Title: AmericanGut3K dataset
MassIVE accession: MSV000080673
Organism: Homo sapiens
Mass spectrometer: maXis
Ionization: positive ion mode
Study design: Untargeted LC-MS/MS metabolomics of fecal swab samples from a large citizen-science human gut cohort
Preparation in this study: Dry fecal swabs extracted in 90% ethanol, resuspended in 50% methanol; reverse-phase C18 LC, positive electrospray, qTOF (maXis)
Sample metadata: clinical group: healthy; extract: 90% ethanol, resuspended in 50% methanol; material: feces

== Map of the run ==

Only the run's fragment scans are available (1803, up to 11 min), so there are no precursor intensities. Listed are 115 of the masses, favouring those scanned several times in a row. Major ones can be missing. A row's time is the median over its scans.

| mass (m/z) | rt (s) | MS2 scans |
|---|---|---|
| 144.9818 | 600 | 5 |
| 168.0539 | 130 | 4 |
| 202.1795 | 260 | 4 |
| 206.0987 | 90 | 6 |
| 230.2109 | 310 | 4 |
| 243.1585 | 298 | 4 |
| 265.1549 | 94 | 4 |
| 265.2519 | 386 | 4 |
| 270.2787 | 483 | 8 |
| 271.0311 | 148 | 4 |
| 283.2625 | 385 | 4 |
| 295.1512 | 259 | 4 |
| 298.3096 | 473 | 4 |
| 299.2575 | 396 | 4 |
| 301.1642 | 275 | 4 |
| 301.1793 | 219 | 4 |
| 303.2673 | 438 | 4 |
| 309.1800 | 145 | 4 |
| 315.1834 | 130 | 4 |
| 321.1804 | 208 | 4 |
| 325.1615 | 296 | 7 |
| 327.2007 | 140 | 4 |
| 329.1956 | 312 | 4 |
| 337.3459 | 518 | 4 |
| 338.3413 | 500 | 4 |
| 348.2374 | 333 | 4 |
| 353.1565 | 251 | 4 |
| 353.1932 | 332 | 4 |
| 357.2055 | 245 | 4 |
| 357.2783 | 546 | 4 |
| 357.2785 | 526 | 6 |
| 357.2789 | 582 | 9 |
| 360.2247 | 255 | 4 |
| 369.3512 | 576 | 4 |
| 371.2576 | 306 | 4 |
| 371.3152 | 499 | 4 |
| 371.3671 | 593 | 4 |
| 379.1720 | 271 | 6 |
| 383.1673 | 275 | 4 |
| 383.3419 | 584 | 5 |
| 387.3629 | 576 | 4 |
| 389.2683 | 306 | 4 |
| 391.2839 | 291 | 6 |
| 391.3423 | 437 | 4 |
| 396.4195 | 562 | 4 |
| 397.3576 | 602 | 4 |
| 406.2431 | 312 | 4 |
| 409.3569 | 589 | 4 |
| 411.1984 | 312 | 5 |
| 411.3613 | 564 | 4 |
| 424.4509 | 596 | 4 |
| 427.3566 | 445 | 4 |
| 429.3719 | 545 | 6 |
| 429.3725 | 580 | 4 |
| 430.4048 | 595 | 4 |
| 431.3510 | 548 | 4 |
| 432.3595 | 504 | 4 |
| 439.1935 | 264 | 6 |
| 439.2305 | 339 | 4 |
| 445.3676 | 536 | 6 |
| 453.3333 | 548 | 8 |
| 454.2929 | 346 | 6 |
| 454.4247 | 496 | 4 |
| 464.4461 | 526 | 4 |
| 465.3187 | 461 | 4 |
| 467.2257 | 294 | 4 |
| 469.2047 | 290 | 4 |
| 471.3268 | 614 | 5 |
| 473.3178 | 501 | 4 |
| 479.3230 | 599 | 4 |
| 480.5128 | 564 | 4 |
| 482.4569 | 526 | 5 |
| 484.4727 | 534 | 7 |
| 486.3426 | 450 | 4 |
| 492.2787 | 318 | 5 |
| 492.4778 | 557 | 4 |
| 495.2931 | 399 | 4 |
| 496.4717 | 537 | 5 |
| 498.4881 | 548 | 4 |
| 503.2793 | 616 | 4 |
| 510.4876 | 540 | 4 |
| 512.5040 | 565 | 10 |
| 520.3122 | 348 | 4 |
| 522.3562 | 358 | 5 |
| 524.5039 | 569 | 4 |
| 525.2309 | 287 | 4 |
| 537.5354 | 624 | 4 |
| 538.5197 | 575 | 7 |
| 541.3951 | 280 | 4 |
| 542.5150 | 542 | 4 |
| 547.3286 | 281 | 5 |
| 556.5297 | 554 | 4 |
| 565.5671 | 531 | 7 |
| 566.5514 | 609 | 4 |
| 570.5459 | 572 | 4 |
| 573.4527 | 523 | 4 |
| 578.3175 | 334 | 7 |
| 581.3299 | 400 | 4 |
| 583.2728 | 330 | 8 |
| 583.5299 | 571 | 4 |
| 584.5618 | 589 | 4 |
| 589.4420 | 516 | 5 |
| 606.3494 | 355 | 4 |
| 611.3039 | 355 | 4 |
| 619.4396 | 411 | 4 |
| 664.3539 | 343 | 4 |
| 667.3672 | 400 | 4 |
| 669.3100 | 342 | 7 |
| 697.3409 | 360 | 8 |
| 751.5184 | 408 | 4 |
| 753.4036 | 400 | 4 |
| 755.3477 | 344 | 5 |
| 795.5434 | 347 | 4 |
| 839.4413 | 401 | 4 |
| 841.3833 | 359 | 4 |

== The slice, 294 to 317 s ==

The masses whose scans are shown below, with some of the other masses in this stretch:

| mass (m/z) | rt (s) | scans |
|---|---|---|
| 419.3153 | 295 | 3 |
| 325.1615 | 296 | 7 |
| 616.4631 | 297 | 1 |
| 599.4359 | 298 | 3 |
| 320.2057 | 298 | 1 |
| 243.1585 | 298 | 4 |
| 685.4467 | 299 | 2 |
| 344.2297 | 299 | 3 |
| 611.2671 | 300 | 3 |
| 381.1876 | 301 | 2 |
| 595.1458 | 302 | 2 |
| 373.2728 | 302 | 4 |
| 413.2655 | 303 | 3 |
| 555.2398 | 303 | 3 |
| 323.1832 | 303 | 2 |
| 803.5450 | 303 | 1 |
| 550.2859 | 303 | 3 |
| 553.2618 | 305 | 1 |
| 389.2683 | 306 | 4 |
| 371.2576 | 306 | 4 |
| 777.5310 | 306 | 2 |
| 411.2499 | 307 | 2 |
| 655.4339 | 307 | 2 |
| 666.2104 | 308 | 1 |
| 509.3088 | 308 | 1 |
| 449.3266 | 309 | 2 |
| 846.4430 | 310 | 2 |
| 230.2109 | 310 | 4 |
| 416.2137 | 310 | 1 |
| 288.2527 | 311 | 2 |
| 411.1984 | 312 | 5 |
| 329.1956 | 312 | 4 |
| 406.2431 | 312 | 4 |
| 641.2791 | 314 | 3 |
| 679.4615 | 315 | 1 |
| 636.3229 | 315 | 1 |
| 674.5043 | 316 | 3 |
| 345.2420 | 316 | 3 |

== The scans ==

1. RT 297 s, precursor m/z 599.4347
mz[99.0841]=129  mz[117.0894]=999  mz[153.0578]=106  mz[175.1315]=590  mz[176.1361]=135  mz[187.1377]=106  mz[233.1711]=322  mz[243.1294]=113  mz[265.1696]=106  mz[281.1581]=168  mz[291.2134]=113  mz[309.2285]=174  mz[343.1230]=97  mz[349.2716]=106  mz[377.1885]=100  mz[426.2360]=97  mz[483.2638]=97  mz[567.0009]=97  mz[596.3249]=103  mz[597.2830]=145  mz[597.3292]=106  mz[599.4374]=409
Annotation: Composition C30H63O11+; not identified further. Much of the strong signal is not assigned to this ion.

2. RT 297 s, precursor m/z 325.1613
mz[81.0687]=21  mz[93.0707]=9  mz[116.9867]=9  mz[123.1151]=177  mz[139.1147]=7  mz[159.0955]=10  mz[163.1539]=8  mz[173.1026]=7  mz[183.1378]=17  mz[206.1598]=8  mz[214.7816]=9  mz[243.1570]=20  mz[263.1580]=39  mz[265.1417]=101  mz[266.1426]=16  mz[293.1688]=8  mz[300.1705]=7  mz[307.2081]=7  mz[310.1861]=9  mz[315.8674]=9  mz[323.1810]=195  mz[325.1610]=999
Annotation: Tentative composition C15H26NaO6+. A better scan would help confirm this. Estimated probability 0.80.
Fragment ions:
- m/z 325.1610 precursor
- m/z 265.1417 C13H22NaO4+ (loss of C2H4O2)
- m/z 183.1378 C11H19O2+
- m/z 93.0707 C7H9+
- m/z 81.0687 C6H9+

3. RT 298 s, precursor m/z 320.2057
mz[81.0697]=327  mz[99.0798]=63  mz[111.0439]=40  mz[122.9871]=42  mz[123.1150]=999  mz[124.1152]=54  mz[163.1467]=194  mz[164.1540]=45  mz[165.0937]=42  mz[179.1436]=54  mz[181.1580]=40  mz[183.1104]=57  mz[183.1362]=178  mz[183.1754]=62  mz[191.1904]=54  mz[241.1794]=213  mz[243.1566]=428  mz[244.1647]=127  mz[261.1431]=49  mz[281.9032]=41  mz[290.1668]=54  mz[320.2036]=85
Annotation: Tentative composition C15H30NO6+. A better scan would help confirm this. Much of the strong signal is not assigned to this ion.

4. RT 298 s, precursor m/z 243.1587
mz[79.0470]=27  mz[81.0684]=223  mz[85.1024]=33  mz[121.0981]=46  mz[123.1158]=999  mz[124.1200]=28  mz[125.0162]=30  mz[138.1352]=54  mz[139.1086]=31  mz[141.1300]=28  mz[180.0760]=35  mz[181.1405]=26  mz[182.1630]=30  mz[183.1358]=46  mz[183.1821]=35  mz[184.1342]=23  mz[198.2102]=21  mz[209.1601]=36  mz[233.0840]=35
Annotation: C13H23O4+; most likely C13H22O4 as [M+H]+. No structure assigned. A better scan would help confirm this. Estimated probability 0.88.
Fragment ions:
- m/z 123.1158 C9H15+

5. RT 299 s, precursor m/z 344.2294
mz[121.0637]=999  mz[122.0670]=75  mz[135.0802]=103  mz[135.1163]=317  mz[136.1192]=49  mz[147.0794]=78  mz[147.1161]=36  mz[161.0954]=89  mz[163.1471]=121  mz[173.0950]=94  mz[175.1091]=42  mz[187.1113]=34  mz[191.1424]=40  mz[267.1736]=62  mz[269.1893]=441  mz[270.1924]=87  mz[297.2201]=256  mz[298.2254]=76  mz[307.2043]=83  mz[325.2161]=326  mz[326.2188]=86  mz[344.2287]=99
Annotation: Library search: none. Formula: undetermined. Fragments with one fitting formula: 163.1471 C12H19+, 135.1163 C10H15+.

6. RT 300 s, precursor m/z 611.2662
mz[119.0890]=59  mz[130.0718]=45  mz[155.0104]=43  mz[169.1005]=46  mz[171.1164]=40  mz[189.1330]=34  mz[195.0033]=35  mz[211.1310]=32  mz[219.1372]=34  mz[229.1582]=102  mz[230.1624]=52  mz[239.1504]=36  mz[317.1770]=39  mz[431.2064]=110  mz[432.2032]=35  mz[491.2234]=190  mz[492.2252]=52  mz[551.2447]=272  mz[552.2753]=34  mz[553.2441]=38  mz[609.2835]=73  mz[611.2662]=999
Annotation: Tentative composition C28H44NaO13+. Estimated probability 0.83.
Fragment ions:
- m/z 611.2662 precursor
- m/z 551.2447 C26H40NaO11+ (loss of C2H4O2)
- m/z 229.1582 C16H21O+
- m/z 219.1372 C14H19O2+
- m/z 211.1310 C10H20NaO3+
- m/z 171.1164 C13H15+
- m/z 169.1005 C13H13+

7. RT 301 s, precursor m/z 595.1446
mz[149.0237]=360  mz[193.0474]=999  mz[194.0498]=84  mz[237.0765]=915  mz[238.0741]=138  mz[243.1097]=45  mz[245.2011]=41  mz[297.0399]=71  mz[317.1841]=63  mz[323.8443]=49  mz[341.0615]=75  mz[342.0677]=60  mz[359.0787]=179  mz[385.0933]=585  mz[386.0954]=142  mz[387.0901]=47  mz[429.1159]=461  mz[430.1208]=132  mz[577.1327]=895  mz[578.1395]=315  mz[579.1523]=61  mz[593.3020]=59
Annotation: Composition C30H27O13+; not identified further. Estimated probability 0.99.
Fragment ions:
- m/z 578.1395 C30H26O12+•
- m/z 577.1327 C30H25O12+ (loss of H2O)
- m/z 429.1159 C22H21O9+
- m/z 387.0901 C16H19O11+
- m/z 385.0933 C20H17O8+
- m/z 297.0399 C16H9O6+
- m/z 237.0765 C12H13O5+
- m/z 149.0237 C8H5O3+

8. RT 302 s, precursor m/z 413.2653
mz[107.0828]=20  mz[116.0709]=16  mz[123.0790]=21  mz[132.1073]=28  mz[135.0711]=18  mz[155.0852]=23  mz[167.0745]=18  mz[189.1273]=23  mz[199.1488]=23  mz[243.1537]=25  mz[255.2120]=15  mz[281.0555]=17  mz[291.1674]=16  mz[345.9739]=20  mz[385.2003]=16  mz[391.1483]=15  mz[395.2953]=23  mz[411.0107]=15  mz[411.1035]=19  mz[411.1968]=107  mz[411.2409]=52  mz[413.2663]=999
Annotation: Tentative composition C24H38NaO4+. A better scan would help confirm this.

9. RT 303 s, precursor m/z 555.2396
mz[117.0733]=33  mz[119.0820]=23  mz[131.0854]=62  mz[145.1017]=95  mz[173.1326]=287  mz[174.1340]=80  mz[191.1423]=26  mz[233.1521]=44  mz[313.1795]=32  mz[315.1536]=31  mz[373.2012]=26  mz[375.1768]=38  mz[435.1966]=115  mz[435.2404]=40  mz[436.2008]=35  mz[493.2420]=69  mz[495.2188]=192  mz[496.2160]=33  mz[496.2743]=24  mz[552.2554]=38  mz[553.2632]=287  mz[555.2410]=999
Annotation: Tentative composition C25H40NaO12+. Another ion of the same compound would help confirm this. Estimated probability 0.75.
Fragment ions:
- m/z 555.2410 precursor
- m/z 495.2188 C23H36NaO10+ (loss of C2H4O2)
- m/z 493.2420 C24H38NaO9+ (loss of CH2O3)
- m/z 435.1966 C21H32NaO8+
- m/z 375.1768 C19H28NaO6+
- m/z 373.2012 C22H29O5+
- m/z 191.1423 C13H19O+
- m/z 173.1326 C13H17+
- m/z 145.1017 C11H13+
- m/z 131.0854 C10H11+

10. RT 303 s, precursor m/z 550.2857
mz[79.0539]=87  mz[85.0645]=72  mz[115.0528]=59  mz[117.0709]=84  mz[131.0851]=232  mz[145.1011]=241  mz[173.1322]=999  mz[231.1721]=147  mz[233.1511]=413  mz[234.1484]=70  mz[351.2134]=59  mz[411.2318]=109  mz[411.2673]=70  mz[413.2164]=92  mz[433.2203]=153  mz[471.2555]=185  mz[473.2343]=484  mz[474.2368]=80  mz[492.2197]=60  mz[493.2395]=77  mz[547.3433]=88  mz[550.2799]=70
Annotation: Tentative composition C25H44NO12+. A better scan would help confirm this. Estimated probability 0.89.
Fragment ions:
- m/z 550.2799 precursor
- m/z 473.2343 C23H37O10+ (loss of C2H7NO2)
- m/z 471.2555 C24H39O9+ (loss of CH5NO3)
- m/z 433.2203 C24H33O7+
- m/z 413.2164 C21H33O8+
- m/z 234.1484 C14H20NO2+
- m/z 173.1322 C13H17+
- m/z 145.1011 C11H13+
- m/z 131.0851 C10H11+
- m/z 85.0645 C5H9O+
- m/z 79.0539 C6H7+

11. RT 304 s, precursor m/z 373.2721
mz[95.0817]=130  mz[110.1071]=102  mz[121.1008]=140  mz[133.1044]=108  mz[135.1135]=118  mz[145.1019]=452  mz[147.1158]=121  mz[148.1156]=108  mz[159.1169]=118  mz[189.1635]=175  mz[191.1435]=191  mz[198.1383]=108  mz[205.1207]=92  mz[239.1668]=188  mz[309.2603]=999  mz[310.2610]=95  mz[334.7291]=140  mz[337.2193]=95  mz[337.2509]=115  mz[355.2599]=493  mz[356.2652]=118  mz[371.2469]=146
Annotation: Composition C24H37O3+; not identified further. A better scan would help confirm this.

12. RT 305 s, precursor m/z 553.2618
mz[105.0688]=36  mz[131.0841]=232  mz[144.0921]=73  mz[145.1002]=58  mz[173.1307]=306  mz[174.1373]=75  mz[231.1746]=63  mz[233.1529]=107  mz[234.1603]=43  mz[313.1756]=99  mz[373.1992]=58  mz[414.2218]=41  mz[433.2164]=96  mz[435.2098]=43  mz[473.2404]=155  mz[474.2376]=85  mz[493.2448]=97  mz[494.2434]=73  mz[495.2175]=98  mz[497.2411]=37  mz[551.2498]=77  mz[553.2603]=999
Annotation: C26H42NaO11+; most likely C26H42O11 as [M+Na]+. No structure assigned. Estimated probability 0.79.
Fragment ions:
- m/z 553.2603 precursor
- m/z 495.2175 C23H36NaO10+ (loss of C3H6O)
- m/z 493.2448 C26H37O9+
- m/z 433.2164 C22H34NaO7+
- m/z 373.1992 C20H30NaO5+
- m/z 313.1756 C18H26NaO3+
- m/z 234.1603 C15H22O2+•
- m/z 233.1529 C15H21O2+
- m/z 231.1746 C16H23O+
- m/z 145.1002 C11H13+
- m/z 144.0921 C11H12+•
- m/z 105.0688 C8H9+

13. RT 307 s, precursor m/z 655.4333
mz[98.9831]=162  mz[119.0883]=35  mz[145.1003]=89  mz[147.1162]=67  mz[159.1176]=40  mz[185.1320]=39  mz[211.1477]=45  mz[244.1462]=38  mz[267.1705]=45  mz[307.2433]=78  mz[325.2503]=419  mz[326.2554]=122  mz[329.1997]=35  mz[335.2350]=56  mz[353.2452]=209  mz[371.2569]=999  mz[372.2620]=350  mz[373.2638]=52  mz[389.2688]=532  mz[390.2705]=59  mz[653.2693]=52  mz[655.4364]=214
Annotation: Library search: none. Formula: undetermined. Fragments with one fitting formula: 147.1162 C11H15+, 145.1003 C11H13+.

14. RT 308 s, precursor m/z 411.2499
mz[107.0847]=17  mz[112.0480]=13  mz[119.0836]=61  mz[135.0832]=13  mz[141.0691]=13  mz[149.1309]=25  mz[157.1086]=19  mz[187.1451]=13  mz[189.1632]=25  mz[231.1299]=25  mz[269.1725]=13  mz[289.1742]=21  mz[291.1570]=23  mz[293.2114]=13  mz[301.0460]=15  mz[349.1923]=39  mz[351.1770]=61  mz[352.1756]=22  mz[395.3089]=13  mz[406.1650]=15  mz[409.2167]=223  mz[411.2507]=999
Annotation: Tentative composition C24H36NaO4+. A better scan would help confirm this.

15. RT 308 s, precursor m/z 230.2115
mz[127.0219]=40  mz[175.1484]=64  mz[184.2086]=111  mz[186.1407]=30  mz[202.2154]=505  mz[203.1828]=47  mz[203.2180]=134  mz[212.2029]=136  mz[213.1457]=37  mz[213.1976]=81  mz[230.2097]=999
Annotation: Composition C13H28NO2+; not identified further. A better scan would help confirm this.

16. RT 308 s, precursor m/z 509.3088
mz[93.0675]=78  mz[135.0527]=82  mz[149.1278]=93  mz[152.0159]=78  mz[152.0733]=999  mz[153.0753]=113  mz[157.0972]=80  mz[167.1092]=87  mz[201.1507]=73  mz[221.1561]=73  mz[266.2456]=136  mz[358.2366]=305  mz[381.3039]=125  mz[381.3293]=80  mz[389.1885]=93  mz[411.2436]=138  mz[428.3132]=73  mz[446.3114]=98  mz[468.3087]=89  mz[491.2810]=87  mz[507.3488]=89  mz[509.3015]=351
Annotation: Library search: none. Formula: undetermined. Fragments with one fitting formula: 149.1278 C6H17N2O2+.

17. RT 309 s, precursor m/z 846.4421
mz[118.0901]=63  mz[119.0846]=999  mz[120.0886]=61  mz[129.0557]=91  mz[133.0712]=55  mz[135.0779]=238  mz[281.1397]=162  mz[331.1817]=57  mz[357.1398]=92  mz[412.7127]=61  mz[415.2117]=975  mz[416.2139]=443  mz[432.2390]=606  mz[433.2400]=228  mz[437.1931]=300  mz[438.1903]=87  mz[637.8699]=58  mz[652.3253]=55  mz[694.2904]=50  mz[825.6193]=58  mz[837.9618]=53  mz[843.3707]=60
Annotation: Tentative composition C48H64NO12+. Another ion of the same compound would help confirm this. Estimated probability 0.68.
Fragment ions:
- m/z 652.3253 C40H46NO7+
- m/z 438.1903 C25H28NO6+
- m/z 437.1931 C26H29O6+
- m/z 432.2390 C24H34NO6+
- m/z 415.2117 C24H31O6+
- m/z 357.1398 C13H25O11+
- m/z 281.1397 C18H19NO2+•
- m/z 119.0846 C9H11+

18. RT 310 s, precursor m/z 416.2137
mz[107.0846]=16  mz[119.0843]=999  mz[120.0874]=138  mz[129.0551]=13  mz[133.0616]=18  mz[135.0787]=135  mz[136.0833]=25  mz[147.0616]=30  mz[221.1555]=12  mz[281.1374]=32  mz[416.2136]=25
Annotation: Tentative composition C17H30N5O7+. This spectrum alone may not be enough to confirm it. Estimated probability 0.53.
Fragment ions:
- m/z 416.2136 precursor
- m/z 135.0787 C7H9N3+•
- m/z 119.0843 C9H11+

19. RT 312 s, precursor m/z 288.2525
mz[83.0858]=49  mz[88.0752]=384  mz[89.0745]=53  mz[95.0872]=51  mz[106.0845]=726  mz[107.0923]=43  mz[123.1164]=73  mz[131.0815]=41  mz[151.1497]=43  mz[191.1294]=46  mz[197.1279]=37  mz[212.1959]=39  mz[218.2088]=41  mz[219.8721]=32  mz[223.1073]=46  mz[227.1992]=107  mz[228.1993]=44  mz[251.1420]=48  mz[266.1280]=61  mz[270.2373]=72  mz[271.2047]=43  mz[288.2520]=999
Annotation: Composition C16H34NO3+; not identified further. A better scan would help confirm this.

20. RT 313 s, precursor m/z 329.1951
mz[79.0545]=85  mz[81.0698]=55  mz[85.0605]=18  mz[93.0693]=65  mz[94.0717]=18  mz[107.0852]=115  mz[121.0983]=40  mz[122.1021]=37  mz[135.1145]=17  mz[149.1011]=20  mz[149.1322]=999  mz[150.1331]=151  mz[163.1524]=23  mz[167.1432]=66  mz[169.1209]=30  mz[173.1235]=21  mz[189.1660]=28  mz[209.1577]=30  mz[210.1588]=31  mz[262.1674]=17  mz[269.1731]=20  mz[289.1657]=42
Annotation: C17H29O6+; most likely C17H28O6 as [M+H]+. No structure assigned. Estimated probability 0.88. Likely class: Carboxylic acids and derivatives.
Fragment ions:
- m/z 289.1657 C14H25O6+ (loss of C3H4)
- m/z 167.1432 C11H19O+
- m/z 149.1322 C11H17+
- m/z 107.0852 C8H11+
- m/z 93.0693 C7H9+
- m/z 81.0698 C6H9+
- m/z 79.0545 C6H7+

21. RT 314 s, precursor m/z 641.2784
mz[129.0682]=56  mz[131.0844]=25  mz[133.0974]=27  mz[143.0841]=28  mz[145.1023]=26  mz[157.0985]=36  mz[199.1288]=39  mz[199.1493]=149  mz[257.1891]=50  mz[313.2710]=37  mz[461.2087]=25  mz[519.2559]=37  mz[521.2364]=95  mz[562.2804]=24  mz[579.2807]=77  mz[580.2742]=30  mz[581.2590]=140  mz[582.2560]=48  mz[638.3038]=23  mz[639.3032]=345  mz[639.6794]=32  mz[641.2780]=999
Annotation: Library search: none. Formula: undetermined. Losses from the precursor: C2H4O2 to 581.2590. Fragments with one fitting formula: 131.0844 C10H11+.

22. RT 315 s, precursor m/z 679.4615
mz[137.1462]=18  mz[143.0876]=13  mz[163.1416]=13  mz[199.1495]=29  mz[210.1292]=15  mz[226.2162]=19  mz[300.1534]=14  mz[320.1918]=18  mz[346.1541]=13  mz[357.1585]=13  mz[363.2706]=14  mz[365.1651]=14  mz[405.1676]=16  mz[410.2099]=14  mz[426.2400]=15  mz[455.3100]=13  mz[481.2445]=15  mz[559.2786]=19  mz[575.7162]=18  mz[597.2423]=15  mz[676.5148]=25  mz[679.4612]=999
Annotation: Tentative composition C33H68NaO12+. Another ion of the same compound would help confirm this.

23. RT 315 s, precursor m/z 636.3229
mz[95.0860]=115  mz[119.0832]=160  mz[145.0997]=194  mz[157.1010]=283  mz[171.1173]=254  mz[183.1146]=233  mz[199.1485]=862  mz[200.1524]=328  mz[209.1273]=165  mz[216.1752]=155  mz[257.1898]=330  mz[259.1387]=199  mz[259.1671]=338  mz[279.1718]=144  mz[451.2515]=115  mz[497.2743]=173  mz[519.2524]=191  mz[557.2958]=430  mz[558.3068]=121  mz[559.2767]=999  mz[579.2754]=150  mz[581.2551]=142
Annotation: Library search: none. Formula: undetermined. Fragments with one fitting formula: 171.1173 C13H15+, 157.1010 C12H13+, 95.0860 C7H11+.

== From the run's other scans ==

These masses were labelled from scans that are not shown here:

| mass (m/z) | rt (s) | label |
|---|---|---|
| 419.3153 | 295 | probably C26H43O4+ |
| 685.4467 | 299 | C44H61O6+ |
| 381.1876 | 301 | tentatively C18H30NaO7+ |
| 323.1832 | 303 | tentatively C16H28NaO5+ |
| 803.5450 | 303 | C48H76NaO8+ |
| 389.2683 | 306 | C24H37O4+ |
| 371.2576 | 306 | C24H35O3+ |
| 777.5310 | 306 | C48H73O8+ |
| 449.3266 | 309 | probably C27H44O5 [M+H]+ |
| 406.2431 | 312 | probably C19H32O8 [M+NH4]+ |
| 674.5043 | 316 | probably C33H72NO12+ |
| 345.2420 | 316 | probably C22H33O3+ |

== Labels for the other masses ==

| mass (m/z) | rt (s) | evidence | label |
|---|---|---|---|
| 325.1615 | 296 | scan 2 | tentatively C15H26NaO6+ |
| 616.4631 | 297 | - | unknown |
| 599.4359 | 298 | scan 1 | probably C30H63O11+ (the spectrum may be mixed) |
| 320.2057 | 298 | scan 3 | tentatively C15H30NO6+ (the spectrum may be mixed) |
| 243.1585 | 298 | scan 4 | probably C13H22O4 [M+H]+ |
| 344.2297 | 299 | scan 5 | unknown |
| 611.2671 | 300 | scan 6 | tentatively C28H44NaO13+ |
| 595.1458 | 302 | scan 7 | C30H27O13+ |
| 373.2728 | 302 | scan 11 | probably C24H37O3+ |
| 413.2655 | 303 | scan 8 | tentatively C24H38NaO4+ |
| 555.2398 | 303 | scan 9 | tentatively C25H40NaO12+ |
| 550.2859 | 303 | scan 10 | tentatively C25H44NO12+ |
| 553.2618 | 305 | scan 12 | probably C26H42O11 [M+Na]+ |
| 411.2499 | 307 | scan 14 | tentatively C24H36NaO4+ |
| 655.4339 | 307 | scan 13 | unknown |
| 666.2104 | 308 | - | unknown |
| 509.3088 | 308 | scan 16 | unknown |
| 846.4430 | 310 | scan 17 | tentatively C48H64NO12+ |
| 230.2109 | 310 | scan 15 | probably C13H28NO2+ |
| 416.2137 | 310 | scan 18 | tentatively C17H30N5O7+ |
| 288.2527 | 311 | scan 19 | probably C16H34NO3+ |
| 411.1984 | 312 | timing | probably [M+Na]+ of the molecule that gives 406.2431 (C19H32O8) |
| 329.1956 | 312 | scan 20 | probably C17H28O6 [M+H]+ |
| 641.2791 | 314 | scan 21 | unknown |
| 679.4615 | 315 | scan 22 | tentatively C33H68NaO12+ |
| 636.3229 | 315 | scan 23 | unknown |

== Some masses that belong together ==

- At 312 s, 2 masses probably come from one molecule, C19H32O8: 406.2431 [M+NH4]+ and 411.1984 [M+Na]+.